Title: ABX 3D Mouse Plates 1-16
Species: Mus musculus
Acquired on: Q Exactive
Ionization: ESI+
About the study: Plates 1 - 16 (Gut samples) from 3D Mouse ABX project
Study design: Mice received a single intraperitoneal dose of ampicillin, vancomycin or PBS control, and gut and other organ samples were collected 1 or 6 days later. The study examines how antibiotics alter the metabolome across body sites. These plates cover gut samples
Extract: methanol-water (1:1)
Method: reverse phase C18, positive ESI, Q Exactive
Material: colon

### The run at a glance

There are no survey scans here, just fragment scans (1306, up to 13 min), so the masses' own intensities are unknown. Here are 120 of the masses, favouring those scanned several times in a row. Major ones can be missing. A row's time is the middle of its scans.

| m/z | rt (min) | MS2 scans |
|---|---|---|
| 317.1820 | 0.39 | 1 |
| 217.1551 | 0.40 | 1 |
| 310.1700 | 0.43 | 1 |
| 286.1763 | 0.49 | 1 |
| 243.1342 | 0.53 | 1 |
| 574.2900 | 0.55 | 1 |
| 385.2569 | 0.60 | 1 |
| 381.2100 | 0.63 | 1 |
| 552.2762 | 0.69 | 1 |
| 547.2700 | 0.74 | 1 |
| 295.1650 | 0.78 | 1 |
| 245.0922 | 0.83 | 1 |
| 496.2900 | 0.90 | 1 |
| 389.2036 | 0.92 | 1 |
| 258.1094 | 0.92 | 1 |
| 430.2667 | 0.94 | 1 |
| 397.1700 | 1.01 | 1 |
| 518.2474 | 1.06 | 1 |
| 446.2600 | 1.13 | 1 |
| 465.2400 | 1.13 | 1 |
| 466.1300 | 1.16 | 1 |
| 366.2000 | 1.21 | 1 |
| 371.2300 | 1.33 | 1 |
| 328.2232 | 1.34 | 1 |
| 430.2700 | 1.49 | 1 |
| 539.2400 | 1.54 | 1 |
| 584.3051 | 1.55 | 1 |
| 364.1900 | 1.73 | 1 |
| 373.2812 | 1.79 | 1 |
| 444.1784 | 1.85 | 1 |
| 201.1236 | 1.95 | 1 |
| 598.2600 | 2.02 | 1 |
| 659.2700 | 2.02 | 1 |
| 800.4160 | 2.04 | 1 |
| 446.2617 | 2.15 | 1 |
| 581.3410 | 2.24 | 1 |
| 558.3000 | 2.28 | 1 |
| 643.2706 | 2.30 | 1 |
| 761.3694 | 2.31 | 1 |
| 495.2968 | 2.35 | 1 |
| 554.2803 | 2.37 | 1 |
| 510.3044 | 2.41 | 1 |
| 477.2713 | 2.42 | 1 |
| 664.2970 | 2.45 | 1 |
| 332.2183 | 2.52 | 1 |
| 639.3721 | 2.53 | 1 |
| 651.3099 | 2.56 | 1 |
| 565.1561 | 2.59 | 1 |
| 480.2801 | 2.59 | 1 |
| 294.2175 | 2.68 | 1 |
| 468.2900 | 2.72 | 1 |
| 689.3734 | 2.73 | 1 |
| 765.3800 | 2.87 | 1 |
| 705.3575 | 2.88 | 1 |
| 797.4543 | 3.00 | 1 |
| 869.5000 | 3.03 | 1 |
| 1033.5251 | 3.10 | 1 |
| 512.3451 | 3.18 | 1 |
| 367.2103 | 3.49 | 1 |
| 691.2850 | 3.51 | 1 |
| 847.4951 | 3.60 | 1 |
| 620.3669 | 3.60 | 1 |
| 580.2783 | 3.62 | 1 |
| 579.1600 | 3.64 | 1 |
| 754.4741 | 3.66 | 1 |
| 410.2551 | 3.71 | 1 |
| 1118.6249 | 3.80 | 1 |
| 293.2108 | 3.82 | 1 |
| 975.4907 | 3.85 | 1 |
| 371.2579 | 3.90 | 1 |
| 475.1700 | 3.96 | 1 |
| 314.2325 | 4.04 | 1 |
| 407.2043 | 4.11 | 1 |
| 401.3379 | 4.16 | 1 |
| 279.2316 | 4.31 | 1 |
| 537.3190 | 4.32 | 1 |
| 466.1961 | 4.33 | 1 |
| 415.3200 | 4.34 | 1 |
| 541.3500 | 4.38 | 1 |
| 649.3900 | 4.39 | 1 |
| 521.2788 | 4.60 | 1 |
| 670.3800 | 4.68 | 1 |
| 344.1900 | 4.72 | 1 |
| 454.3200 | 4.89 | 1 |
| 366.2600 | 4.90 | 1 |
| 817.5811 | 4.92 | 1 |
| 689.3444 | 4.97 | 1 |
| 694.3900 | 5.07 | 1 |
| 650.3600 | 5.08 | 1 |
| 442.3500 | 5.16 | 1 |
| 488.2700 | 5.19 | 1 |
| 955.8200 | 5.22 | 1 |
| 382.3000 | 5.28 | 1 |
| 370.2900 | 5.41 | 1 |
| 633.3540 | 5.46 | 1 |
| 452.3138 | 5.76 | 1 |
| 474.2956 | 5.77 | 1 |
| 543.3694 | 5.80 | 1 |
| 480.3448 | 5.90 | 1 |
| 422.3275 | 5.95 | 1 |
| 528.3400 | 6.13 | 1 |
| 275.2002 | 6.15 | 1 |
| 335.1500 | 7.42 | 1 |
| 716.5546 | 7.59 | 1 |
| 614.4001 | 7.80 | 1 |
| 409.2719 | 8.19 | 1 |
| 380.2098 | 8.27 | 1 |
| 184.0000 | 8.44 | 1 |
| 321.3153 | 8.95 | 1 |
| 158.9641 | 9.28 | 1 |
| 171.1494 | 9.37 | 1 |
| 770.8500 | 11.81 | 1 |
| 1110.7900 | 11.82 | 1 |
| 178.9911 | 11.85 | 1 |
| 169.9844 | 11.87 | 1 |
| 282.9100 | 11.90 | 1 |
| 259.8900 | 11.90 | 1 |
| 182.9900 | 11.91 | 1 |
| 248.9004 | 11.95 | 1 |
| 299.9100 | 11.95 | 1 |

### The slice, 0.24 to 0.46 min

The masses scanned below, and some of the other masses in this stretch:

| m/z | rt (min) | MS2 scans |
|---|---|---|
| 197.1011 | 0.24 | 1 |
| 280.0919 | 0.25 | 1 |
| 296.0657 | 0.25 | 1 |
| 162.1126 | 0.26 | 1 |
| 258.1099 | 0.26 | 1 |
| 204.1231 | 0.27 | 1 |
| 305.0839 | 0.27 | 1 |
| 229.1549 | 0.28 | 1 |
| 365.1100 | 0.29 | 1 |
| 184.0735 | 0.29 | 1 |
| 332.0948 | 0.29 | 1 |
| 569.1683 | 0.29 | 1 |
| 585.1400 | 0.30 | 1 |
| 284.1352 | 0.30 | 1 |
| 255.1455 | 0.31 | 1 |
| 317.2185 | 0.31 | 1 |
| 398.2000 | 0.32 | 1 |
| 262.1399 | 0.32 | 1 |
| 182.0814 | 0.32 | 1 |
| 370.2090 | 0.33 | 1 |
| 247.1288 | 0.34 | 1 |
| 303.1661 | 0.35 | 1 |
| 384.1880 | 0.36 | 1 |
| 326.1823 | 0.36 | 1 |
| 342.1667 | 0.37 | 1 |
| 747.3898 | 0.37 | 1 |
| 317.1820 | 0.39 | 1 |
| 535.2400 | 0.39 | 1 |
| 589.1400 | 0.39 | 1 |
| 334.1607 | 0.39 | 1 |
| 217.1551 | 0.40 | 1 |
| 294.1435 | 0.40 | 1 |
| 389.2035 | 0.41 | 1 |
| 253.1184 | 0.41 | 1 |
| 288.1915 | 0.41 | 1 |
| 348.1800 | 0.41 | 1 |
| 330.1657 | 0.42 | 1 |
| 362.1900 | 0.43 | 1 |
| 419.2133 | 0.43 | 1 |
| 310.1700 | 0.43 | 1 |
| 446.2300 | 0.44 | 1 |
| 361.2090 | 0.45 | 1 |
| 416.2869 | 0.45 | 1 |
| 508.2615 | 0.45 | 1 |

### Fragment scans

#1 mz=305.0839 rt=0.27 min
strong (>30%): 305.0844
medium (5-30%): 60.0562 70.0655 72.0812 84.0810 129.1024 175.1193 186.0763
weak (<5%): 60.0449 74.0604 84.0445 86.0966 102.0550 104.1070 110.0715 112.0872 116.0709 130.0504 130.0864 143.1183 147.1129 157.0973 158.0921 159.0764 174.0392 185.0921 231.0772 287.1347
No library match. No formula scored well. Fragments with one fitting formula: 84.0810 C5H10N+, 84.0445 C4H6NO+, 74.0604 C3H8NO+, 72.0812 C4H10N+, 70.0655 C4H8N+. Often a marker: 84.0810 (lysine or pipecolate immonium), 84.0445 (glutamate or glutamine fragment), 70.0655 (proline immonium); isomers are possible.

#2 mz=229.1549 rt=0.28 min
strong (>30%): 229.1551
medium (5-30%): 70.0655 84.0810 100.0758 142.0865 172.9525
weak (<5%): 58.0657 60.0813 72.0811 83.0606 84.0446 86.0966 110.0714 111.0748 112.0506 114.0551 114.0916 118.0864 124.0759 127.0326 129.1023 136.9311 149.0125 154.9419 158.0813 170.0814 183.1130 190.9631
Tentative composition C11H21N2O3+.
Chance of each structure for C11H20N2O3 [M]+:
- 0.23 Tmap, CC(C(=O)N1CCCC1C(=O)[O-])[N+](C)(C)C
- 0.77 something else

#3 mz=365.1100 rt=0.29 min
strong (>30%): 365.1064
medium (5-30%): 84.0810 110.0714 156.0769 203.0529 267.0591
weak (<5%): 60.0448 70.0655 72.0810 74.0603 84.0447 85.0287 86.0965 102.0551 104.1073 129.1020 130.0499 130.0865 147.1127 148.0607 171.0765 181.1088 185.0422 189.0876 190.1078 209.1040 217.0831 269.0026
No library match. No formula scored well. Fragments with one fitting formula: 156.0769 C6H10N3O2+, 110.0714 C5H8N3+, 84.0810 C5H10N+, 84.0447 C4H6NO+, 70.0655 C4H8N+. Often a marker: 110.0714 (histidine immonium), 84.0810 (lysine or pipecolate immonium), 84.0447 (glutamate or glutamine fragment); isomers are possible.

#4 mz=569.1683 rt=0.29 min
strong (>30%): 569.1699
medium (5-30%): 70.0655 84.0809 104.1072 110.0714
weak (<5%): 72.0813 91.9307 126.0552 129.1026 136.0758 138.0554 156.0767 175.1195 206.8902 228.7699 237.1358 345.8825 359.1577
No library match. No formula scored well. Fragments with one fitting formula: 138.0554 C7H8NO2+, 110.0714 C5H8N3+, 104.1072 C5H14NO+, 84.0809 C5H10N+, 70.0655 C4H8N+. Often a marker: 110.0714 (histidine immonium), 104.1072 (choline), 84.0809 (lysine or pipecolate immonium); isomers are possible.

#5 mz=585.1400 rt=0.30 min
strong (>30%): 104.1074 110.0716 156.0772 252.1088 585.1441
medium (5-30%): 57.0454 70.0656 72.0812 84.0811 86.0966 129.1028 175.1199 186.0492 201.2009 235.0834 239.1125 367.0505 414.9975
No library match. No formula scored well. Fragments with one fitting formula: 104.1074 C5H14NO+, 86.0966 C5H12N+, 84.0811 C5H10N+, 72.0812 C4H10N+, 70.0656 C4H8N+. Often a marker: 104.1074 (choline), 70.0656 (proline immonium); isomers are possible.

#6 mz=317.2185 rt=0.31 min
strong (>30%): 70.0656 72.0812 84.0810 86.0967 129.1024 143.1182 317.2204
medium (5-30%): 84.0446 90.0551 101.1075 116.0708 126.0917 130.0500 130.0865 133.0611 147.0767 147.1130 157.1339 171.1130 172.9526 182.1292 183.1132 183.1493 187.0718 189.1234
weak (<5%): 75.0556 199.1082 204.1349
Ion C14H29N4O4+, likely [M+H]+ of C14H28N4O4; structure open.
Chance of each structure for C14H28N4O4 [M+H]+:
- 0.09 leucylglycyllysine, CC(C)CC(N)C(=O)NCC(=O)NC(CCCCN)C(=O)O
- 0.07 isoleucylglycyllysine, CCC(C)C(N)C(=O)NCC(=O)NC(CCCCN)C(=O)O
- 0.04 glycylisoleucyllysine, CCC(C)C(NC(=O)CN)C(=O)NC(CCCCN)C(=O)O
- 0.80 something else

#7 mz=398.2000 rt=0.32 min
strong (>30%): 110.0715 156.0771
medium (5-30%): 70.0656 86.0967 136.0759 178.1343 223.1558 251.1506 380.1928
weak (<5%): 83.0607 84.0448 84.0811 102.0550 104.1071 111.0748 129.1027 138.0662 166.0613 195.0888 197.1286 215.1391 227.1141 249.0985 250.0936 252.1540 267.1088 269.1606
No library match. No formula scored well. Fragments with one fitting formula: 156.0771 C6H10N3O2+, 136.0759 C8H10NO+, 110.0715 C5H8N3+, 86.0967 C5H12N+, 70.0656 C4H8N+. Often a marker: 110.0715 (histidine immonium); isomers are possible.

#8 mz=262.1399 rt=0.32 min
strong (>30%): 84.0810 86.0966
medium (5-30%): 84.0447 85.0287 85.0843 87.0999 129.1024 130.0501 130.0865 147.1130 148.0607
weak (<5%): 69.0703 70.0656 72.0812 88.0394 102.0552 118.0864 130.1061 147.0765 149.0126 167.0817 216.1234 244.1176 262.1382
Tentatively Alpha-Aspartyl-lysine, NCCCCC(NC(=O)C(N)CC(=O)O)C(=O)O or a related isomer (C10H19N3O5, [M+H]+). Class: Carboxylic acids and derivatives.
Chance of each structure for C10H19N3O5 [M+H]+:
- 0.36 Alpha-Aspartyl-lysine, NCCCCC(NC(=O)C(N)CC(=O)O)C(=O)O
- 0.05 H-Lys-Asp-OH, NCCCCC(N)C(=O)NC(CC(=O)O)C(=O)O
- 0.59 something else

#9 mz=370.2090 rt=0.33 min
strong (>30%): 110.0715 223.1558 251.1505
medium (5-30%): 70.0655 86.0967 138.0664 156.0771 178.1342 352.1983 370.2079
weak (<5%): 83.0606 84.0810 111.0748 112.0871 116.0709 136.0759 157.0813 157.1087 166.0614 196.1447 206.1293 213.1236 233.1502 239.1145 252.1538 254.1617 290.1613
Tentatively CCC(C)C(NC(=O)C(N)Cc1cnc[nH]1)C(=O)NC(C(=O)O)C(C)O or a related isomer (C16H27N5O5, [M+H]+).

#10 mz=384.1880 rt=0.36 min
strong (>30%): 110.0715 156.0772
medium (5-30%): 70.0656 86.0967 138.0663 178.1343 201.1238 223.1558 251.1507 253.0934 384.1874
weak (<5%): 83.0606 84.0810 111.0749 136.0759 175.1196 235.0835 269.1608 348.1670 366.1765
Tentatively CC(C)CC(NC(=O)C(Cc1cnc[nH]1)NC(=O)C(N)CC(=O)O)C(=O)O or a related isomer (C16H25N5O6, [M+H]+).

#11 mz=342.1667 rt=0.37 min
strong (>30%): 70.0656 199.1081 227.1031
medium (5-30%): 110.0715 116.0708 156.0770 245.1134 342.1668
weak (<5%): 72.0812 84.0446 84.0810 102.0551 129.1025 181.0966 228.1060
[M+H]+ of C15H23N3O6; probably Pro-Glu-Pro, O=C(O)CCC(NC(=O)C1CCCN1)C(=O)N1CCCC1C(=O)O or a near isomer.

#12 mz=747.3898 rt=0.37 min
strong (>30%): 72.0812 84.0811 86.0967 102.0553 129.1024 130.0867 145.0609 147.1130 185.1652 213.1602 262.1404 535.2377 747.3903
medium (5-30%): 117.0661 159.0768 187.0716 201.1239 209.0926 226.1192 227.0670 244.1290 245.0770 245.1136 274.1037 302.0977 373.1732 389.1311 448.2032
Tentatively CC(C)CC(NC(=O)C(N)C(C)C)C(=O)NC(CO)C(=O)NCC(=O)NC(CCC(=O)O)C(=O)NC(CC(=O)O)C(=O)NC(CCCCN)C(=O)O or a related isomer (C31H54N8O13, [M+H]+).
Chance of each structure for C31H54N8O13 [M+H]+:
- 0.33 CC(C)CC(NC(=O)C(N)C(C)C)C(=O)NC(CO)C(=O)NCC(=O)NC(CCC(=O)O)C(=O)NC(CC(=O)O)C(=O)NC(CCCCN)C(=O)O
- 0.67 something else

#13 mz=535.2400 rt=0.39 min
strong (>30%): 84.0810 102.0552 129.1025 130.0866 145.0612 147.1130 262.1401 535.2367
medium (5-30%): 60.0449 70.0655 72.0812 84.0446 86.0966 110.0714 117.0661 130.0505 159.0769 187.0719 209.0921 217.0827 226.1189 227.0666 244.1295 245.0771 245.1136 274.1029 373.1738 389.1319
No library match. No formula scored well. Fragments with one fitting formula: 147.1130 C6H15N2O2+, 145.0612 C5H9N2O3+, 130.0866 C6H12NO2+, 102.0552 C4H8NO2+, 84.0810 C5H10N+. Often a marker: 84.0810 (lysine or pipecolate immonium); isomers are possible.

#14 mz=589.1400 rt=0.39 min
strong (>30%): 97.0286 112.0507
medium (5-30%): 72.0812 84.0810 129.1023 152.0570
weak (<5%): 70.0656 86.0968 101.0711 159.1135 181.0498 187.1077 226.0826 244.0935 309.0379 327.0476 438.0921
Tentatively Nc1ccn(C2OC(COP(=O)(O)OC3C(CO)OC(n4cnc5c(=O)[nH]c(N)nc54)C3O)C(O)C2O)c(=O)n1 or a related isomer (C19H25N8O12P, [M+H]+). Class: Pyrimidine nucleotides.
Chance of each structure for C19H25N8O12P [M+H]+:
- 0.16 Nc1ccn(C2OC(COP(=O)(O)OC3C(CO)OC(n4cnc5c(=O)[nH]c(N)nc54)C3O)C(O)C2O)c(=O)n1
- 0.06 Nc1ccn(C2OC(CO)C(OP(=O)(O)OCC3OC(n4cnc5c(=O)[nH]c(N)nc54)C(O)C3O)C2O)c(=O)n1
- 0.03 N=c1ccn(C2OC(CO)C(O)C2OP(=O)(O)OCC2OC(n3cnc4c(O)nc(=N)[nH]c43)C(O)C2O)c(O)n1
- 0.75 something else

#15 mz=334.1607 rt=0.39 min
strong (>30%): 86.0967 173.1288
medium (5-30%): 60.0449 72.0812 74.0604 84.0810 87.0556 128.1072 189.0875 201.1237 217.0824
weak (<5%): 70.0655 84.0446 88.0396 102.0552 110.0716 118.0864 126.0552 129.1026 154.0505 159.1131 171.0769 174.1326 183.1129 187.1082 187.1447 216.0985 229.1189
Ion C13H24N3O7+, likely [M+H]+ of C13H23N3O7; structure open.
Chance of each structure for C13H23N3O7 [M+H]+:
- 0.11 Ser-Leu-Asp, CC(C)CC(NC(=O)C(N)CO)C(=O)NC(CC(=O)O)C(=O)O
- 0.03 Ser-Ile-Asp, CCC(C)C(NC(=O)C(N)CO)C(=O)NC(CC(=O)O)C(=O)O
- 0.86 something else

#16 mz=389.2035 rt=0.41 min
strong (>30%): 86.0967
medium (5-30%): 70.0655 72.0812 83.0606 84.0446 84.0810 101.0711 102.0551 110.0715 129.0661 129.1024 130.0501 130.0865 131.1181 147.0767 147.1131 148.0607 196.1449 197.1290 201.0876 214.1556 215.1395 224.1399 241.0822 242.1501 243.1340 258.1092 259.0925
Ion C16H29N4O7+, likely [M+H]+ of C16H28N4O7; structure open. A better scan would help confirm this.
Chance of each structure for C16H28N4O7 [M+H]+:
- 0.05 Ile-Gln-Glu, CCC(C)C(N)C(=O)NC(CCC(N)=O)C(=O)NC(CCC(=O)O)C(=O)O
- 0.04 Leu-Gln-Glu, CC(C)CC(N)C(=O)NC(CCC(N)=O)C(=O)NC(CCC(=O)O)C(=O)O
- 0.03 Ile-Glu-Gln, CCC(C)C(N)C(=O)NC(CCC(=O)O)C(=O)NC(CCC(N)=O)C(=O)O
- 0.88 something else

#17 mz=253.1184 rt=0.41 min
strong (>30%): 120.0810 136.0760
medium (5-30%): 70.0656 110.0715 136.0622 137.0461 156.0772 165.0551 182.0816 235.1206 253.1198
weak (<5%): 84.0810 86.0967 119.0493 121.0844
Tentatively H-Phe-Ser-OH, NC(Cc1ccccc1)C(=O)NC(CO)C(=O)O or a related isomer (C12H16N2O4, [M+H]+).
Chance of each structure for C12H16N2O4 [M+H]+:
- 0.40 H-Phe-Ser-OH, NC(Cc1ccccc1)C(=O)NC(CO)C(=O)O
- 0.07 CC(N)C(=O)NC(Cc1ccc(O)cc1)C(=O)O
- 0.53 something else

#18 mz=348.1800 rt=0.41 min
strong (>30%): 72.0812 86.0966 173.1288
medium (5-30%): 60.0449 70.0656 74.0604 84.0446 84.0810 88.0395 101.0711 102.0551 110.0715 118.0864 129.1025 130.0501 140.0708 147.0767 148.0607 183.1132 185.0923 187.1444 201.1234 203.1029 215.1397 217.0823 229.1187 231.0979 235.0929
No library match. No formula scored well. Fragments with one fitting formula: 130.0501 C5H8NO3+, 86.0966 C5H12N+, 84.0446 C4H6NO+, 74.0604 C3H8NO+, 72.0812 C4H10N+. Often a marker: 86.0966 (leucine or isoleucine immonium); isomers are possible.

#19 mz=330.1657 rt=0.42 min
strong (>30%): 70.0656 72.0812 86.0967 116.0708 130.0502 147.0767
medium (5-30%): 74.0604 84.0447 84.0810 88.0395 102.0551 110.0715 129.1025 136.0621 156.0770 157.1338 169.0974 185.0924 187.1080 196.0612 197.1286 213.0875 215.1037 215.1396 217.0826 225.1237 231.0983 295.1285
[M+H]+ of C14H23N3O6; probably Val-Asp-Pro, CC(C)C(N)C(=O)NC(CC(=O)O)C(=O)N1CCCC1C(=O)O or a near isomer.

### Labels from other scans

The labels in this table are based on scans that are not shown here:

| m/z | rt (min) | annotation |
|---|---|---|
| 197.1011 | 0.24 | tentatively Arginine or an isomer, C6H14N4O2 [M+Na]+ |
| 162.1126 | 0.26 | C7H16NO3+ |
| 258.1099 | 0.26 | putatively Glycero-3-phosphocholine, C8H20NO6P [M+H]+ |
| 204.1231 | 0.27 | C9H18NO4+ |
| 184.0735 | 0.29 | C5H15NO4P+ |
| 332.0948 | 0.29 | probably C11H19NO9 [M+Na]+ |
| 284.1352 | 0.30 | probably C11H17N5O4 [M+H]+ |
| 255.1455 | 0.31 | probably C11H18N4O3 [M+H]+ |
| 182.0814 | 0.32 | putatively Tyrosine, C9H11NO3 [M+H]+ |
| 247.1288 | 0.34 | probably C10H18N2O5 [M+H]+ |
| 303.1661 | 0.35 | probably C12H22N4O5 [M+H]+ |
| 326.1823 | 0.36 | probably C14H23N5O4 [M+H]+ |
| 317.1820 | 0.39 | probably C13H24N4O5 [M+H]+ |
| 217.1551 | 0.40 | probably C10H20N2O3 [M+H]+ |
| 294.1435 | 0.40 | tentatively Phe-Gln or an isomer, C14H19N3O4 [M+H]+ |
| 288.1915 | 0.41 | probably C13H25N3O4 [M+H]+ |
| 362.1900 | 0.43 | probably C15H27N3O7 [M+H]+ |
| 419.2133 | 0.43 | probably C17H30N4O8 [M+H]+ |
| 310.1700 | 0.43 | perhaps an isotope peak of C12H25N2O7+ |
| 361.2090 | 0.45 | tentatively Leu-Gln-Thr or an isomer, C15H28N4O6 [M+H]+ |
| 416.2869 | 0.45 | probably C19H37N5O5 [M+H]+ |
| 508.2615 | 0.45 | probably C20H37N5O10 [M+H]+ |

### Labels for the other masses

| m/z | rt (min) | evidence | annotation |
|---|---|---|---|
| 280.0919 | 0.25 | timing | probably [M+Na]+ of the molecule that gives 258.1099 (putatively Glycero-3-phosphocholine) |
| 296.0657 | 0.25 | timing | probably [M+K]+ of the molecule that gives 258.1099 (putatively Glycero-3-phosphocholine) |
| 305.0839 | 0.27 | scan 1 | unassigned |
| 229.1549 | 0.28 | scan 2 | tentatively C11H21N2O3+ |
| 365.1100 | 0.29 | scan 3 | unassigned |
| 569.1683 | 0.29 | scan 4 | unassigned |
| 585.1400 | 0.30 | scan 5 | unassigned |
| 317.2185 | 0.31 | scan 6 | probably C14H28N4O4 [M+H]+ |
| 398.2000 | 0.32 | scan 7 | unassigned |
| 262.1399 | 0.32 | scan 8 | tentatively Alpha-Aspartyl-lysine or an isomer, C10H19N3O5 [M+H]+ |
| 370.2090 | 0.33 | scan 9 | tentatively CCC(C)C(NC(=O)C(N)Cc1cnc[nH]1)C(=O)NC(C(=O)O)C(C)O or an isomer, C16H27N5O5 [M+H]+ |
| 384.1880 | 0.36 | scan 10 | tentatively CC(C)CC(NC(=O)C(Cc1cnc[nH]1)NC(=O)C(N)CC(=O)O)C(=O)O or an isomer, C16H25N5O6 [M+H]+ |
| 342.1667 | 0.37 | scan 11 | likely Pro-Glu-Pro or an isomer, C15H23N3O6 [M+H]+ |
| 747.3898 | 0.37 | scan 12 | tentatively CC(C)CC(NC(=O)C(N)C(C)C)C(=O)NC(CO)C(=O)NCC(=O)NC(CCC(=O)O)C(=O)NC(CC(=O)O)C(=O)NC(CCCCN)C(=O)O or an isomer, C31H54N8O13 [M+H]+ |
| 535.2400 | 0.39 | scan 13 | unassigned |
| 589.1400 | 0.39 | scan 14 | tentatively Nc1ccn(C2OC(COP(=O)(O)OC3C(CO)OC(n4cnc5c(=O)[nH]c(N)nc54)C3O)C(O)C2O)c(=O)n1 or an isomer, C19H25N8O12P [M+H]+ |
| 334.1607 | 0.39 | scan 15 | probably C13H23N3O7 [M+H]+ |
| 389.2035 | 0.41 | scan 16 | probably C16H28N4O7 [M+H]+ |
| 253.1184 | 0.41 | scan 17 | tentatively H-Phe-Ser-OH or an isomer, C12H16N2O4 [M+H]+ |
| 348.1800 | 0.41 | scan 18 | unassigned |
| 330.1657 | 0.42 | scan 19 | likely Val-Asp-Pro or an isomer, C14H23N3O6 [M+H]+ |
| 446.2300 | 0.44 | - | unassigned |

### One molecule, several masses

- At 0.26 min, 3 masses probably come from one molecule, putatively Glycero-3-phosphocholine (C8H20NO6P): 258.1099 [M+H]+, 280.0919 [M+Na]+ and 296.0657 [M+K]+.